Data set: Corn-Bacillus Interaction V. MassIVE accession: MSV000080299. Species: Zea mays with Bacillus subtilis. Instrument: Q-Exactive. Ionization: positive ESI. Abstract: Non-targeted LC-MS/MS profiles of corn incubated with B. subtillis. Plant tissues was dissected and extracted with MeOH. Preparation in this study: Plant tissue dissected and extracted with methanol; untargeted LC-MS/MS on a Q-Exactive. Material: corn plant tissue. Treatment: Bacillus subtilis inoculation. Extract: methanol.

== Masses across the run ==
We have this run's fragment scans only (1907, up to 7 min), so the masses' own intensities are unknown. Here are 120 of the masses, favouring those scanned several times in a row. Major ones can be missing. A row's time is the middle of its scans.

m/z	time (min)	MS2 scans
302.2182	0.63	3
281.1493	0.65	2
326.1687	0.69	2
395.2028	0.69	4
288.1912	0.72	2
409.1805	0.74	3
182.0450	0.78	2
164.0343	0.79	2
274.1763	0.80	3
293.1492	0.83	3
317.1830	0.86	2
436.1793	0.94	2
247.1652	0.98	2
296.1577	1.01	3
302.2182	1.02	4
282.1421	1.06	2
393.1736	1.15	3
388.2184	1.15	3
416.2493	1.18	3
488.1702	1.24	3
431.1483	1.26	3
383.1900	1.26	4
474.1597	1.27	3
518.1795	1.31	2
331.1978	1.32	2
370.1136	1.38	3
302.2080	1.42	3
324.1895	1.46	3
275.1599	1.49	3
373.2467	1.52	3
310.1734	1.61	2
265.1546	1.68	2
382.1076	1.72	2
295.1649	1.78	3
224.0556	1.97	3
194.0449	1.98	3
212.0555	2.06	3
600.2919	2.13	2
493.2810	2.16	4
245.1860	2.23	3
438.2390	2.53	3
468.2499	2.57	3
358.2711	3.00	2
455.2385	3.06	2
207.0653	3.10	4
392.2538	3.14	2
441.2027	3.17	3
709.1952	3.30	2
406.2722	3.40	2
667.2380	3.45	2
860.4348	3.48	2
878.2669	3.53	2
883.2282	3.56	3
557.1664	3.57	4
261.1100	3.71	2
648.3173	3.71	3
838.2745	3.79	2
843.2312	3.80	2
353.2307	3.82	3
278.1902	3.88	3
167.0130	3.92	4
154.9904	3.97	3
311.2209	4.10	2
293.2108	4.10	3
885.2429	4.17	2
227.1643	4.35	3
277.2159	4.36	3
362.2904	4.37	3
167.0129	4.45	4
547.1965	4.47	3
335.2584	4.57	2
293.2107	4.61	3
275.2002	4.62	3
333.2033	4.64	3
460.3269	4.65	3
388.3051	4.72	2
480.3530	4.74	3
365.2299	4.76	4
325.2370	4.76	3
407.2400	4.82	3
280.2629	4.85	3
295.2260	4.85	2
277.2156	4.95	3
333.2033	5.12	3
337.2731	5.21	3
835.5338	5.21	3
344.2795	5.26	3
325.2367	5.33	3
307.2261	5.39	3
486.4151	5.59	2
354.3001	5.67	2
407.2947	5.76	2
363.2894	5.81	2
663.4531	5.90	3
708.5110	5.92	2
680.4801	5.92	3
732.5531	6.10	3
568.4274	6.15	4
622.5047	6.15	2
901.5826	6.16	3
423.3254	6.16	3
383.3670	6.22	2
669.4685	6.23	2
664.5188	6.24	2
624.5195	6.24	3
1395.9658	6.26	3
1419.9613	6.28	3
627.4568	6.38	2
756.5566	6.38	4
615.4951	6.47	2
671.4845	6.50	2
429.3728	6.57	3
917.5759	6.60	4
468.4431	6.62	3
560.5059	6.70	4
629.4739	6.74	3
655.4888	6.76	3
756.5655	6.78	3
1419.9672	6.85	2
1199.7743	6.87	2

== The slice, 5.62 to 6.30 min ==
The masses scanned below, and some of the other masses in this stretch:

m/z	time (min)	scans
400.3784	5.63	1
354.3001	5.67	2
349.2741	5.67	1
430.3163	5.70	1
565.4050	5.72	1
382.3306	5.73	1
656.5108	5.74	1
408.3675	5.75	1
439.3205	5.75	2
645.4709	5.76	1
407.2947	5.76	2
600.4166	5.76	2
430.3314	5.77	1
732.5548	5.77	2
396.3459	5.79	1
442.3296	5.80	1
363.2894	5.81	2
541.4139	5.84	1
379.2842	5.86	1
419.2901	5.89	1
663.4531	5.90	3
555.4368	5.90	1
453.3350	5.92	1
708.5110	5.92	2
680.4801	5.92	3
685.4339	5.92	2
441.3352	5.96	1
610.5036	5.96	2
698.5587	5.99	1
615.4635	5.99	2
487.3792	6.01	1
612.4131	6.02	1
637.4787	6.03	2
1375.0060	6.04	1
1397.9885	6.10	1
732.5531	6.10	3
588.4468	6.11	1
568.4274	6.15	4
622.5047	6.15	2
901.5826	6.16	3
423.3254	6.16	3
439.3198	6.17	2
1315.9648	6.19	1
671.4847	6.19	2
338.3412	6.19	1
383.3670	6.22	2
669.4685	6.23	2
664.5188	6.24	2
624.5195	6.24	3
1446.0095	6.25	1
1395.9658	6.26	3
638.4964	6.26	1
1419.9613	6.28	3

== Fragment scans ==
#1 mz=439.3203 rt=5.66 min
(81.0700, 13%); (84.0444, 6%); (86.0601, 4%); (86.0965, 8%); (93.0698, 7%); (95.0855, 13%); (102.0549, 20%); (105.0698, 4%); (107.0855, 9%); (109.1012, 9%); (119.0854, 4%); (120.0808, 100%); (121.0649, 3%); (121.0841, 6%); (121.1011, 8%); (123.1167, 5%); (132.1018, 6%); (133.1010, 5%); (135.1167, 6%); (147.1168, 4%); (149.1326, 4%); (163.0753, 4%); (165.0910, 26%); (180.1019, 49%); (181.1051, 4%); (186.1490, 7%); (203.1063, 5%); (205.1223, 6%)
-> Fragments with one fitting formula: 135.1167 C10H15+, 123.1167 C9H15+, 121.1011 C9H13+, 120.0808 C8H10N+, 109.1012 C8H13+, 107.0855 C8H11+, 102.0549 C4H8NO2+, 95.0855 C7H11+, 93.0698 C7H9+, 86.0965 C5H12N+, 84.0444 C4H6NO+, 81.0700 C6H9+. Often a marker: 120.0808 (phenylalanine immonium); isomers are possible. No confident formula. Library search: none.

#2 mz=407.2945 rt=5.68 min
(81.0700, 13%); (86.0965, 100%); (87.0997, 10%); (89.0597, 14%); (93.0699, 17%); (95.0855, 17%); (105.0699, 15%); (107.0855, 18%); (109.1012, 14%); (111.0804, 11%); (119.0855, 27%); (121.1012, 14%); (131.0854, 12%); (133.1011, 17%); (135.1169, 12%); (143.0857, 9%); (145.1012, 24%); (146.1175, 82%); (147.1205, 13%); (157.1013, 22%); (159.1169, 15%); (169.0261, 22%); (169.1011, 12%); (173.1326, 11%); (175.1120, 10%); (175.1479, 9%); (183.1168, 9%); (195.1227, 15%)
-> Fragments with one fitting formula: 173.1326 C13H17+, 169.1011 C13H13+, 159.1169 C12H15+, 157.1013 C12H13+, 145.1012 C11H13+, 143.0857 C11H11+, 135.1169 C10H15+, 133.1011 C10H13+, 131.0854 C10H11+, 121.1012 C9H13+, 119.0855 C9H11+, 109.1012 C8H13+, 107.0855 C8H11+, 105.0699 C8H9+, 95.0855 C7H11+, 93.0699 C7H9+, 89.0597 C4H9O2+, 86.0965 C5H12N+, 81.0700 C6H9+. Often a marker: 86.0965 (leucine or isoleucine immonium); isomers are possible. Candidate ion formulas, none certain: C20H43N2O4S+, score 0.14. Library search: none.

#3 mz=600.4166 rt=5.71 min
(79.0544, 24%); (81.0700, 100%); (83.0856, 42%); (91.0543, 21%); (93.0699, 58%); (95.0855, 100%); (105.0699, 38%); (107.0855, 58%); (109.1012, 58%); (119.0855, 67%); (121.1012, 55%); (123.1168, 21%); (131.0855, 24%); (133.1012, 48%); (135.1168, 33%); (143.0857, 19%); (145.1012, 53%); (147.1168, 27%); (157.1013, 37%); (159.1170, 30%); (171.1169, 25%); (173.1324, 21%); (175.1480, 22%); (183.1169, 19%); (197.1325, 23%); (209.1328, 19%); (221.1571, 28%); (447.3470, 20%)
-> Fragments with one fitting formula: 173.1324 C13H17+, 171.1169 C13H15+, 159.1170 C12H15+, 157.1013 C12H13+, 147.1168 C11H15+, 145.1012 C11H13+, 143.0857 C11H11+, 135.1168 C10H15+, 133.1012 C10H13+, 131.0855 C10H11+, 123.1168 C9H15+, 121.1012 C9H13+, 119.0855 C9H11+, 109.1012 C8H13+, 107.0855 C8H11+, 105.0699 C8H9+, 95.0855 C7H11+, 93.0699 C7H9+, 91.0543 C7H7+, 83.0856 C6H11+, 81.0700 C6H9+, 79.0544 C6H7+. Often a marker: 91.0543 (benzyl or tropylium); isomers are possible. No confident formula. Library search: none.

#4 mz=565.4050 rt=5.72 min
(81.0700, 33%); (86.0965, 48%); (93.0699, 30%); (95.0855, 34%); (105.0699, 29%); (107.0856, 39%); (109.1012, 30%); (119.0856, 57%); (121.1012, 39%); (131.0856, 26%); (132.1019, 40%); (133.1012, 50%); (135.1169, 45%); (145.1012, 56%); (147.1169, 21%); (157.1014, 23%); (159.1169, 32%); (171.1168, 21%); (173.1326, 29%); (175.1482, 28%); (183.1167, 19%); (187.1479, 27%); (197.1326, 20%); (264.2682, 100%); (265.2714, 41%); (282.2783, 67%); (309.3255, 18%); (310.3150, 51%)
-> Fragments with one fitting formula: 173.1326 C13H17+, 171.1168 C13H15+, 159.1169 C12H15+, 157.1014 C12H13+, 147.1169 C11H15+, 145.1012 C11H13+, 135.1169 C10H15+, 133.1012 C10H13+, 131.0856 C10H11+, 121.1012 C9H13+, 119.0856 C9H11+, 109.1012 C8H13+, 107.0856 C8H11+, 105.0699 C8H9+, 95.0855 C7H11+, 93.0699 C7H9+, 86.0965 C5H12N+, 81.0700 C6H9+. Often a marker: 86.0965 (leucine or isoleucine immonium); isomers are possible. No confident formula. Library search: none.

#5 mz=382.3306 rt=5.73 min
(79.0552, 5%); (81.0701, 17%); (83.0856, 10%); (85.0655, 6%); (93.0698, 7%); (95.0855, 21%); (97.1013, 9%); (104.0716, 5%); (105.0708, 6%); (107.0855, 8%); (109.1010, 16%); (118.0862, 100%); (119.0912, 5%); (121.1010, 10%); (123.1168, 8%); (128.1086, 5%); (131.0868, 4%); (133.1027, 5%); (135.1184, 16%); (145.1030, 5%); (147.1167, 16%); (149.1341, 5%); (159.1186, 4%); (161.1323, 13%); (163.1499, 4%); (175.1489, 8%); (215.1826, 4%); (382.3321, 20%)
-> Tentatively the lipid FA 18:1 amide of norvaline (C23H43NO3, [M+H]+). Estimated probability 0.52.
Peak formulas, by exact mass:
382.3321 = C23H44NO3+ (precursor)
175.1489 = C13H19+
161.1323 = C12H17+
147.1167 = C11H15+
123.1168 = C9H15+
121.1010 = C9H13+
118.0862 = C5H12NO2+
109.1010 = C8H13+
107.0855 = C8H11+
105.0708 = C8H9+
104.0716 = C4H10NO2+
97.1013 = C7H13+
95.0855 = C7H11+
93.0698 = C7H9+
85.0655 = C5H9O+
83.0856 = C6H11+
81.0701 = C6H9+
79.0552 = C6H7+

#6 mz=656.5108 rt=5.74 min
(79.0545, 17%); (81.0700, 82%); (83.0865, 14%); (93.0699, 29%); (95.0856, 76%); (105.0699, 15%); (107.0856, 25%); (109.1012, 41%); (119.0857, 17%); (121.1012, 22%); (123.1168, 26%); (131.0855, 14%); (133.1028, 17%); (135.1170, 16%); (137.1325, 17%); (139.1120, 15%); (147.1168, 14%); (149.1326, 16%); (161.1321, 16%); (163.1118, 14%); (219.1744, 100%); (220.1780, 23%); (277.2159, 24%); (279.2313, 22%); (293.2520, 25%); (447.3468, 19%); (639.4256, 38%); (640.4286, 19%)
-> Likely formula C37H66O8 ([M+NH4]+, ion C37H70NO8+). Estimated probability 0.71.
Peak formulas, by exact mass:
279.2313 = C18H31O2+
277.2159 = C18H29O2+
219.1744 = C15H23O+
163.1118 = C11H15O+
161.1321 = C12H17+
149.1326 = C11H17+
147.1168 = C11H15+
139.1120 = C9H15O+
137.1325 = C10H17+
135.1170 = C10H15+
131.0855 = C10H11+
123.1168 = C9H15+
121.1012 = C9H13+
119.0857 = C9H11+
109.1012 = C8H13+
107.0856 = C8H11+
105.0699 = C8H9+
95.0856 = C7H11+
93.0699 = C7H9+
83.0865 = C6H11+
81.0700 = C6H9+
79.0545 = C6H7+

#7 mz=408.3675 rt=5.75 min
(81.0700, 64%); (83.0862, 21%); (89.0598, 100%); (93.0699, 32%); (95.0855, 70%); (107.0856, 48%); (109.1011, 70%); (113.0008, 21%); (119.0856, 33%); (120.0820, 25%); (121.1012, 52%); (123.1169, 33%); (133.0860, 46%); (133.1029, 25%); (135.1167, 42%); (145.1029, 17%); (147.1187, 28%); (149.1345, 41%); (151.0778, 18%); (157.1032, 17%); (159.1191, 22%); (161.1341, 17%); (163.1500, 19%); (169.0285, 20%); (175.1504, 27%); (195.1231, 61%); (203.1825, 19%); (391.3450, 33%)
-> [M+NH4]+ of C22H46O5; a weak lead is 2-[2-[2-(2-tetradecoxyethoxy)ethoxy]ethoxy]ethanol, CCCCCCCCCCCCCCOCCOCCOCCOCCO or something close to it. This scan alone may not settle the call. Estimated probability 0.63.
Peak formulas, by exact mass:
195.1231 = C8H19O5+
135.1167 = C10H15+
123.1169 = C9H15+
121.1012 = C9H13+
119.0856 = C9H11+
109.1011 = C8H13+
107.0856 = C8H11+
95.0855 = C7H11+
93.0699 = C7H9+
83.0862 = C6H11+
81.0700 = C6H9+

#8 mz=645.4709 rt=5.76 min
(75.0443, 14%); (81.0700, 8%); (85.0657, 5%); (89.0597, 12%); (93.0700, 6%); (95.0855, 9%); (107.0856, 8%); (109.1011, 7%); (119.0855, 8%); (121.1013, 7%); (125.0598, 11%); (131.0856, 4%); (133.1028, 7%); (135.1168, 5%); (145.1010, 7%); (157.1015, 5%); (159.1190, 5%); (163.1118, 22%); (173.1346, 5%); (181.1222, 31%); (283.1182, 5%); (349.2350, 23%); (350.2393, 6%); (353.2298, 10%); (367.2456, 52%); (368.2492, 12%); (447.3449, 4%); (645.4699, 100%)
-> Likely formula C37H66O7 ([M+Na]+, ion C37H66NaO7+). Estimated probability 0.93.
Peak formulas, by exact mass:
645.4699 = C37H66NaO7+ (precursor)
353.2298 = C18H34NaO5+
349.2350 = C19H34NaO4+
283.1182 = C14H19O6+
181.1222 = C11H17O2+
163.1118 = C11H15O+
157.1015 = C12H13+
145.1010 = C11H13+
135.1168 = C10H15+
131.0856 = C10H11+
125.0598 = C7H9O2+
121.1013 = C9H13+
119.0855 = C9H11+
109.1011 = C8H13+
107.0856 = C8H11+
95.0855 = C7H11+
93.0700 = C7H9+
85.0657 = C5H9O+
81.0700 = C6H9+
75.0443 = C3H7O2+

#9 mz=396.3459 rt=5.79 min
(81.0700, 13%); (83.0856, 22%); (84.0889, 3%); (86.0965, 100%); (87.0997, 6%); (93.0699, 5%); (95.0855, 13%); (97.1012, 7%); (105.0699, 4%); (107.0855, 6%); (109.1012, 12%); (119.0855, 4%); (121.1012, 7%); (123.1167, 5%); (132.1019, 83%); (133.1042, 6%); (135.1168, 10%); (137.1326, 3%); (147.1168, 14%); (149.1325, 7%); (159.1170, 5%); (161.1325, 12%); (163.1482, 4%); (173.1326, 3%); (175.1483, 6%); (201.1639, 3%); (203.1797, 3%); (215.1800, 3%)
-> FA 18:1 amide of leucine, C24H45NO3, [M+H]+ (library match). Double-bond position and branching are not determined.
Peak formulas, by exact mass:
215.1800 = C16H23+
203.1797 = C15H23+
201.1639 = C15H21+
175.1483 = C13H19+
173.1326 = C13H17+
163.1482 = C12H19+
161.1325 = C12H17+
159.1170 = C12H15+
149.1325 = C11H17+
147.1168 = C11H15+
137.1326 = C10H17+
135.1168 = C10H15+
132.1019 = C6H14NO2+
123.1167 = C9H15+
121.1012 = C9H13+
119.0855 = C9H11+
109.1012 = C8H13+
107.0855 = C8H11+
105.0699 = C8H9+
97.1012 = C7H13+
95.0855 = C7H11+
93.0699 = C7H9+
86.0965 = C5H12N+
83.0856 = C6H11+
81.0700 = C6H9+

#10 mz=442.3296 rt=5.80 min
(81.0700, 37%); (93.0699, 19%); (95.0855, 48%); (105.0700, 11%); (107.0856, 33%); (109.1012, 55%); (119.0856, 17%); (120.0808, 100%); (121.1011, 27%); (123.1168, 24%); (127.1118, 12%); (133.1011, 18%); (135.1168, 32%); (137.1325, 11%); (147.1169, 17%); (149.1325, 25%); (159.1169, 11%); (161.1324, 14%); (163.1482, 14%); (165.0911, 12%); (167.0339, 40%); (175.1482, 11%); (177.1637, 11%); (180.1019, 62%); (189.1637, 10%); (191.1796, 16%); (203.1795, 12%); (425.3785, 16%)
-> Likely formula C28H43NO3 ([M+H]+, ion C28H44NO3+). Estimated probability 0.92.
Peak formulas, by exact mass:
203.1795 = C15H23+
191.1796 = C14H23+
189.1637 = C14H21+
180.1019 = C10H14NO2+
177.1637 = C13H21+
175.1482 = C13H19+
165.0911 = C10H13O2+
163.1482 = C12H19+
161.1324 = C12H17+
159.1169 = C12H15+
149.1325 = C11H17+
147.1169 = C11H15+
137.1325 = C10H17+
135.1168 = C10H15+
133.1011 = C10H13+
127.1118 = C8H15O+
123.1168 = C9H15+
121.1011 = C9H13+
120.0808 = C8H10N+
119.0856 = C9H11+
109.1012 = C8H13+
107.0856 = C8H11+
105.0700 = C8H9+
95.0855 = C7H11+
93.0699 = C7H9+
81.0700 = C6H9+

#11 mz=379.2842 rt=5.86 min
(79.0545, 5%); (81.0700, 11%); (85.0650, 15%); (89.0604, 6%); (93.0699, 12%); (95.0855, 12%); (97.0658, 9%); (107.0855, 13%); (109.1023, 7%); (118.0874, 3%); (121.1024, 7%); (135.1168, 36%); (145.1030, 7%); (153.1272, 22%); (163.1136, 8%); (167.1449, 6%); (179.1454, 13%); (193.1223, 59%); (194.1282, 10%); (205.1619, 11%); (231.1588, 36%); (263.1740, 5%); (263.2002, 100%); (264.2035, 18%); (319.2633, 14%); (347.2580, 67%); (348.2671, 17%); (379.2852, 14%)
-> Likely formula C23H38O4 ([M+H]+, ion C23H39O4+). Estimated probability 0.94.
Peak formulas, by exact mass:
379.2852 = C23H39O4+ (precursor)
348.2671 = C22H36O3+•
347.2580 = C22H35O3+ (loss of CH4O)
319.2633 = C21H35O2+ (loss of C2H4O2)
263.2002 = C17H27O2+
231.1588 = C12H23O4+
193.1223 = C12H17O2+
153.1272 = C10H17O+
135.1168 = C10H15+
107.0855 = C8H11+
97.0658 = C6H9O+
95.0855 = C7H11+
93.0699 = C7H9+
85.0650 = C5H9O+
81.0700 = C6H9+
79.0545 = C6H7+

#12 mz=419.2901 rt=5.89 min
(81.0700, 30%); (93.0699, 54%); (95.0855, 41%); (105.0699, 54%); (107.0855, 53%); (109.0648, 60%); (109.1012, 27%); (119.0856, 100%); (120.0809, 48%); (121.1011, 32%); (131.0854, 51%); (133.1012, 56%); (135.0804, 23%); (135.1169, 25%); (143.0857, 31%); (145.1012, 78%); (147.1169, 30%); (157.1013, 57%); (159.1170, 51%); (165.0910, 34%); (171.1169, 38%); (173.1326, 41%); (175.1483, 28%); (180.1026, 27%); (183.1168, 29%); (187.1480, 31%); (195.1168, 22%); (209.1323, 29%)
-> Ion C24H39N2O4+; neutral C24H38N2O4, RDBE 7; structure open.
Peak formulas, by exact mass:
209.1323 = C16H17+
195.1168 = C15H15+
187.1480 = C14H19+
183.1168 = C14H15+
180.1026 = C10H14NO2+
175.1483 = C13H19+
173.1326 = C13H17+
171.1169 = C13H15+
165.0910 = C10H13O2+
159.1170 = C12H15+
157.1013 = C12H13+
147.1169 = C11H15+
145.1012 = C11H13+
143.0857 = C11H11+
135.1169 = C10H15+
135.0804 = C9H11O+
133.1012 = C10H13+
131.0854 = C10H11+
121.1011 = C9H13+
120.0809 = C8H10N+
119.0856 = C9H11+
109.1012 = C8H13+
109.0648 = C7H9O+
107.0855 = C8H11+
105.0699 = C8H9+
95.0855 = C7H11+
93.0699 = C7H9+
81.0700 = C6H9+

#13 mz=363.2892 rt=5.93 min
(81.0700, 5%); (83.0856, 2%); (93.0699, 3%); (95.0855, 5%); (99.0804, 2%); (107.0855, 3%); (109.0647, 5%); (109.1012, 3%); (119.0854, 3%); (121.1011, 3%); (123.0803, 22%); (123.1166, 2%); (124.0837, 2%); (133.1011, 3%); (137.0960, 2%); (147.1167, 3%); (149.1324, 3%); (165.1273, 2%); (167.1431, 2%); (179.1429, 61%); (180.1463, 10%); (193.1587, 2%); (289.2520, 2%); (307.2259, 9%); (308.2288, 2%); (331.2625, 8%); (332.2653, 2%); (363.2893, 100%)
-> Composition C23H39O3+; not identified further. Estimated probability 0.96.
Peak formulas, by exact mass:
363.2893 = C23H39O3+ (precursor)
331.2625 = C22H35O2+ (loss of CH4O)
307.2259 = C19H31O3+ (loss of C4H8)
179.1429 = C12H19O+
149.1324 = C11H17+
147.1167 = C11H15+
133.1011 = C10H13+
123.0803 = C8H11O+
121.1011 = C9H13+
119.0854 = C9H11+
109.1012 = C8H13+
109.0647 = C7H9O+
107.0855 = C8H11+
95.0855 = C7H11+
93.0699 = C7H9+
81.0700 = C6H9+

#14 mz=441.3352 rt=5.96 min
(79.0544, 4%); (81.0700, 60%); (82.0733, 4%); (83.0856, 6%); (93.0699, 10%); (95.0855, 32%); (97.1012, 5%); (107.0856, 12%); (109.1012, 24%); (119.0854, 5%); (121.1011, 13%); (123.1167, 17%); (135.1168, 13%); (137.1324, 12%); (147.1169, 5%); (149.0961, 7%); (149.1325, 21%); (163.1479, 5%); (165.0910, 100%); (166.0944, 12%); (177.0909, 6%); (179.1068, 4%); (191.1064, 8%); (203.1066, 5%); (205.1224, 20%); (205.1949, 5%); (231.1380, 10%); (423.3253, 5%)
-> Likely formula C29H44O3 ([M+H]+, ion C29H45O3+). Estimated probability 0.80.
Structure candidates for C29H44O3 [M+H]+, most likely first:
Vatiquinone, CC(C)=CCCC(C)=CCCC(C)=CCCC(C)(O)CCC1=C(C)C(=O)C(C)=C(C)C1=O (0.41)
13'-hydroxy-alpha-tocotrienol, CC(=CCCC(C)=CCCC(C)=CCCC1(C)CCc2c(C)c(O)c(C)c(C)c2O1)CO (0.13)
CC(C)=CCCC(C)=CCCC(C)=CCCC1(C)CCc2c(CO)c(O)c(C)c(C)c2O1 (0.06)
not listed (0.40)
Peak formulas, by exact mass:
423.3253 = C29H43O2+ (loss of H2O)
231.1380 = C15H19O2+
205.1949 = C15H25+
205.1224 = C13H17O2+
203.1066 = C13H15O2+
191.1064 = C12H15O2+
179.1068 = C11H15O2+
177.0909 = C11H13O2+
165.0910 = C10H13O2+
163.1479 = C12H19+
149.1325 = C11H17+
149.0961 = C10H13O+
147.1169 = C11H15+
137.1324 = C10H17+
135.1168 = C10H15+
123.1167 = C9H15+
121.1011 = C9H13+
119.0854 = C9H11+
109.1012 = C8H13+
107.0856 = C8H11+
97.1012 = C7H13+
95.0855 = C7H11+
93.0699 = C7H9+
83.0856 = C6H11+
81.0700 = C6H9+
79.0544 = C6H7+

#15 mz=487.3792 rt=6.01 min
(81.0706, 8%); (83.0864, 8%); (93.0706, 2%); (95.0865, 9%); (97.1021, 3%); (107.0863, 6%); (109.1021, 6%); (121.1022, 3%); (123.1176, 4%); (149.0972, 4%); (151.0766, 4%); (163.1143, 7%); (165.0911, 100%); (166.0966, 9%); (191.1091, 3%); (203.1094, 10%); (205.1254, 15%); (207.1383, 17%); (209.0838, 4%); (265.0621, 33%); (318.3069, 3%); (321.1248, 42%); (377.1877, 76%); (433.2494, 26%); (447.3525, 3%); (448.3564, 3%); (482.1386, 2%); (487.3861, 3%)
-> Tentative composition C31H51O4+. Some main peaks are unassigned, so the spectrum may be mixed.

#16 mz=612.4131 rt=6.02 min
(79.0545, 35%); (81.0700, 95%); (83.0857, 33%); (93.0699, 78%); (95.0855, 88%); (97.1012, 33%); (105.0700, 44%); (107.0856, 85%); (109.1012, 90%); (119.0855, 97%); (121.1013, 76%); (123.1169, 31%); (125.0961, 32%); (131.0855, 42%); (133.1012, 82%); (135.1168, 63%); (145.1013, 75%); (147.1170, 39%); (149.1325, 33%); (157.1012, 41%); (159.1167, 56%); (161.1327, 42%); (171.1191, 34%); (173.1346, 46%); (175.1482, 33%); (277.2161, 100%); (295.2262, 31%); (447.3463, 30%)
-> Tentative composition C33H58NO9+. Estimated probability 0.50.
Structure candidates for C33H57NO9 [M+H]+, most likely first:
C=CC=CC(C)C(OC(N)=O)C(C)C(O)C(C)CC(C)=CC(C)C(O)C(C)C=CC(O)CC(O)C(C)C(O)C(C)C(=O)O (0.32)
not listed (0.68)
Peak formulas, by exact mass:
447.3463 = C28H47O4+
295.2262 = C18H31O3+
277.2161 = C18H29O2+
175.1482 = C13H19+
161.1327 = C12H17+
159.1167 = C12H15+
157.1012 = C12H13+
149.1325 = C11H17+
147.1170 = C11H15+
145.1013 = C11H13+
135.1168 = C10H15+
133.1012 = C10H13+
131.0855 = C10H11+
125.0961 = C8H13O+
123.1169 = C9H15+
121.1013 = C9H13+
119.0855 = C9H11+
109.1012 = C8H13+
107.0856 = C8H11+
105.0700 = C8H9+
97.1012 = C7H13+
95.0855 = C7H11+
93.0699 = C7H9+
83.0857 = C6H11+
81.0700 = C6H9+
79.0545 = C6H7+

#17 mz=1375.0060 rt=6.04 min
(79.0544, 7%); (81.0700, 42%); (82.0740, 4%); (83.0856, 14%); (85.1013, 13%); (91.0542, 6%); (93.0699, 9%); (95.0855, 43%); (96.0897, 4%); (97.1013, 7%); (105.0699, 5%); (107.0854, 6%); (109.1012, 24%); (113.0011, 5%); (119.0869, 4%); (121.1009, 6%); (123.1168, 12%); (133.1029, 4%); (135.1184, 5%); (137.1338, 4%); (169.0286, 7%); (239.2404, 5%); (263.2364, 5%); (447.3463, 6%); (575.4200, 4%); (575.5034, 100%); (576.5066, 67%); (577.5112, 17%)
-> Fragments with one fitting formula: 123.1168 C9H15+, 121.1009 C9H13+, 109.1012 C8H13+, 107.0854 C8H11+, 105.0699 C8H9+, 97.1013 C7H13+, 95.0855 C7H11+, 93.0699 C7H9+, 91.0542 C7H7+, 85.1013 C6H13+, 83.0856 C6H11+, 81.0700 C6H9+, 79.0544 C6H7+. No confident formula. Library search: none.

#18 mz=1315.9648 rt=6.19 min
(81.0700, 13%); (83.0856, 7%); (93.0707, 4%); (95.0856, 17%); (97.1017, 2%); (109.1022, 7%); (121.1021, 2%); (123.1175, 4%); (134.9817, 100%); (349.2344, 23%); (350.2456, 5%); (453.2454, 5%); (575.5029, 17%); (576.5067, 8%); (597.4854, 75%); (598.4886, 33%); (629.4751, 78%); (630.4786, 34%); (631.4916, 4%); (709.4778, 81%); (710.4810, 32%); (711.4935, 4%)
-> Fragments with one fitting formula: 109.1022 C8H13+, 95.0856 C7H11+, 83.0856 C6H11+, 81.0700 C6H9+. No confident formula. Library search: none.

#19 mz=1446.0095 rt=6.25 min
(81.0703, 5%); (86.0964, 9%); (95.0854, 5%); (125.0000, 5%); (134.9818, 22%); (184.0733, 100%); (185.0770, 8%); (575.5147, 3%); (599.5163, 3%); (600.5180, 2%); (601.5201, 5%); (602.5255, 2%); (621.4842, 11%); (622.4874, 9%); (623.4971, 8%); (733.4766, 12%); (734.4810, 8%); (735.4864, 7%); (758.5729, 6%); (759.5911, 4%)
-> Fragments with one fitting formula: 86.0964 C5H12N+, 81.0703 C6H9+. No confident formula. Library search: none.

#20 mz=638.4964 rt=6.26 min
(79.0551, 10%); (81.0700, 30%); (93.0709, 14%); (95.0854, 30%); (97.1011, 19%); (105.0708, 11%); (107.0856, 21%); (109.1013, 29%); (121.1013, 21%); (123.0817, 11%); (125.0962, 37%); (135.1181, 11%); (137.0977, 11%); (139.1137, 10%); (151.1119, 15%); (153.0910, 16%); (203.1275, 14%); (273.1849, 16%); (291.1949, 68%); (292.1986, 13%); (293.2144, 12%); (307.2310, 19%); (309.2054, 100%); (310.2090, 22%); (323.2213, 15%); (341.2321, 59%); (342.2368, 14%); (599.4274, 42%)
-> Likely formula C37H64O7 ([M+NH4]+, ion C37H68NO7+). Estimated probability 0.95.
Peak formulas, by exact mass:
341.2321 = C19H33O5+
323.2213 = C19H31O4+
309.2054 = C18H29O4+
307.2310 = C22H29N+•
293.2144 = C21H27N+•
291.1949 = C18H27O3+
273.1849 = C18H25O2+
203.1275 = C10H19O4+
153.0910 = C9H13O2+
151.1119 = C10H15O+
125.0962 = C8H13O+
121.1013 = C9H13+
109.1013 = C8H13+
107.0856 = C8H11+
105.0708 = C8H9+
97.1011 = C7H13+
95.0854 = C7H11+
81.0700 = C6H9+
79.0551 = C6H7+

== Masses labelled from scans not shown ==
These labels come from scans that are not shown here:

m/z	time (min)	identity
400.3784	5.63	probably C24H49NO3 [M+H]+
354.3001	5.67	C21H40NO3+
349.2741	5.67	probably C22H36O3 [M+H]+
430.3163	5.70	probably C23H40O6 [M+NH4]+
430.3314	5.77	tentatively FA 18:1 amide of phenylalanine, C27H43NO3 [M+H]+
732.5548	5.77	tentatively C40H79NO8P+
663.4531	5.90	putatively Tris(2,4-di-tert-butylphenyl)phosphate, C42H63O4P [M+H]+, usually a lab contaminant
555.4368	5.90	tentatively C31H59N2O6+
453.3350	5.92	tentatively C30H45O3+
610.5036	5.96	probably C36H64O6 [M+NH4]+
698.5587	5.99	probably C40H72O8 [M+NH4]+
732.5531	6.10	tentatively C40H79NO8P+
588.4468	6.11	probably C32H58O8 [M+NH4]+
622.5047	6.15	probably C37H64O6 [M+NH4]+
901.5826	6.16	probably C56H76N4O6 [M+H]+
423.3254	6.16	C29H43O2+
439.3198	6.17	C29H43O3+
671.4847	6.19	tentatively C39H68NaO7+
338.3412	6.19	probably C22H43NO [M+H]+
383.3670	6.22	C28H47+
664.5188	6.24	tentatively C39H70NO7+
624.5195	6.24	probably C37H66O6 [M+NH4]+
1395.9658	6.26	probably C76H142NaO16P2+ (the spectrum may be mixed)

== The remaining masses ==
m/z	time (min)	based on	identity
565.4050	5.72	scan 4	unknown
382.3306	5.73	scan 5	tentatively FA 18:1 amide of norvaline, C23H43NO3 [M+H]+
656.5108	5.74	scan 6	probably C37H66O8 [M+NH4]+
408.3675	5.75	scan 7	tentatively 2-[2-[2-(2-tetradecoxyethoxy)ethoxy]ethoxy]ethanol or an isomer, C22H46O5 [M+NH4]+, usually a lab contaminant
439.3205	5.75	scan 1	unknown
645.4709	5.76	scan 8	probably C37H66O7 [M+Na]+
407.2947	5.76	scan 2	unknown
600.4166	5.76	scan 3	unknown
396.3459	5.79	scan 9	putatively FA 18:1 amide of leucine, C24H45NO3 [M+H]+
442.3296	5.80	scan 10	probably C28H43NO3 [M+H]+
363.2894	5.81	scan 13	C23H39O3+
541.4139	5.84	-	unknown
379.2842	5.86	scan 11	probably C23H38O4 [M+H]+
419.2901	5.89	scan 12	C24H39N2O4+
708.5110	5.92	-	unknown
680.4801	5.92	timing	probably [M+NH4]+ of the molecule that gives 663.4531 (putatively Tris(2,4-di-tert-butylphenyl)phosphate), usually a lab contaminant
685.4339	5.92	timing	probably [M+Na]+ of the molecule that gives 663.4531 (putatively Tris(2,4-di-tert-butylphenyl)phosphate), usually a lab contaminant
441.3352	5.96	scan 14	probably C29H44O3 [M+H]+
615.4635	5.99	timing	probably [M+Na]+ of the molecule that gives 610.5036 (C36H64O6)
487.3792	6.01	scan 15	tentatively C31H51O4+ (the spectrum may be mixed)
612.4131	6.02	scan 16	tentatively C33H58NO9+
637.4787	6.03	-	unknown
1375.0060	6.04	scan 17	unknown
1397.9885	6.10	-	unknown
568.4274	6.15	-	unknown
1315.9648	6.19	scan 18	unknown
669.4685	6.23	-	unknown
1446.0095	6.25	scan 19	unknown
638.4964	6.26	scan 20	probably C37H64O7 [M+NH4]+
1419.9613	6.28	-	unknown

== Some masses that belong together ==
- At 5.90 min, 3 masses probably come from one molecule, putatively Tris(2,4-di-tert-butylphenyl)phosphate (C42H63O4P), usually a lab contaminant: 663.4531 [M+H]+, 685.4339 [M+Na]+ and 680.4801 [M+NH4]+.
- At 5.96 min, 2 masses probably come from one molecule, C36H64O6: 610.5036 [M+NH4]+ and 615.4635 [M+Na]+.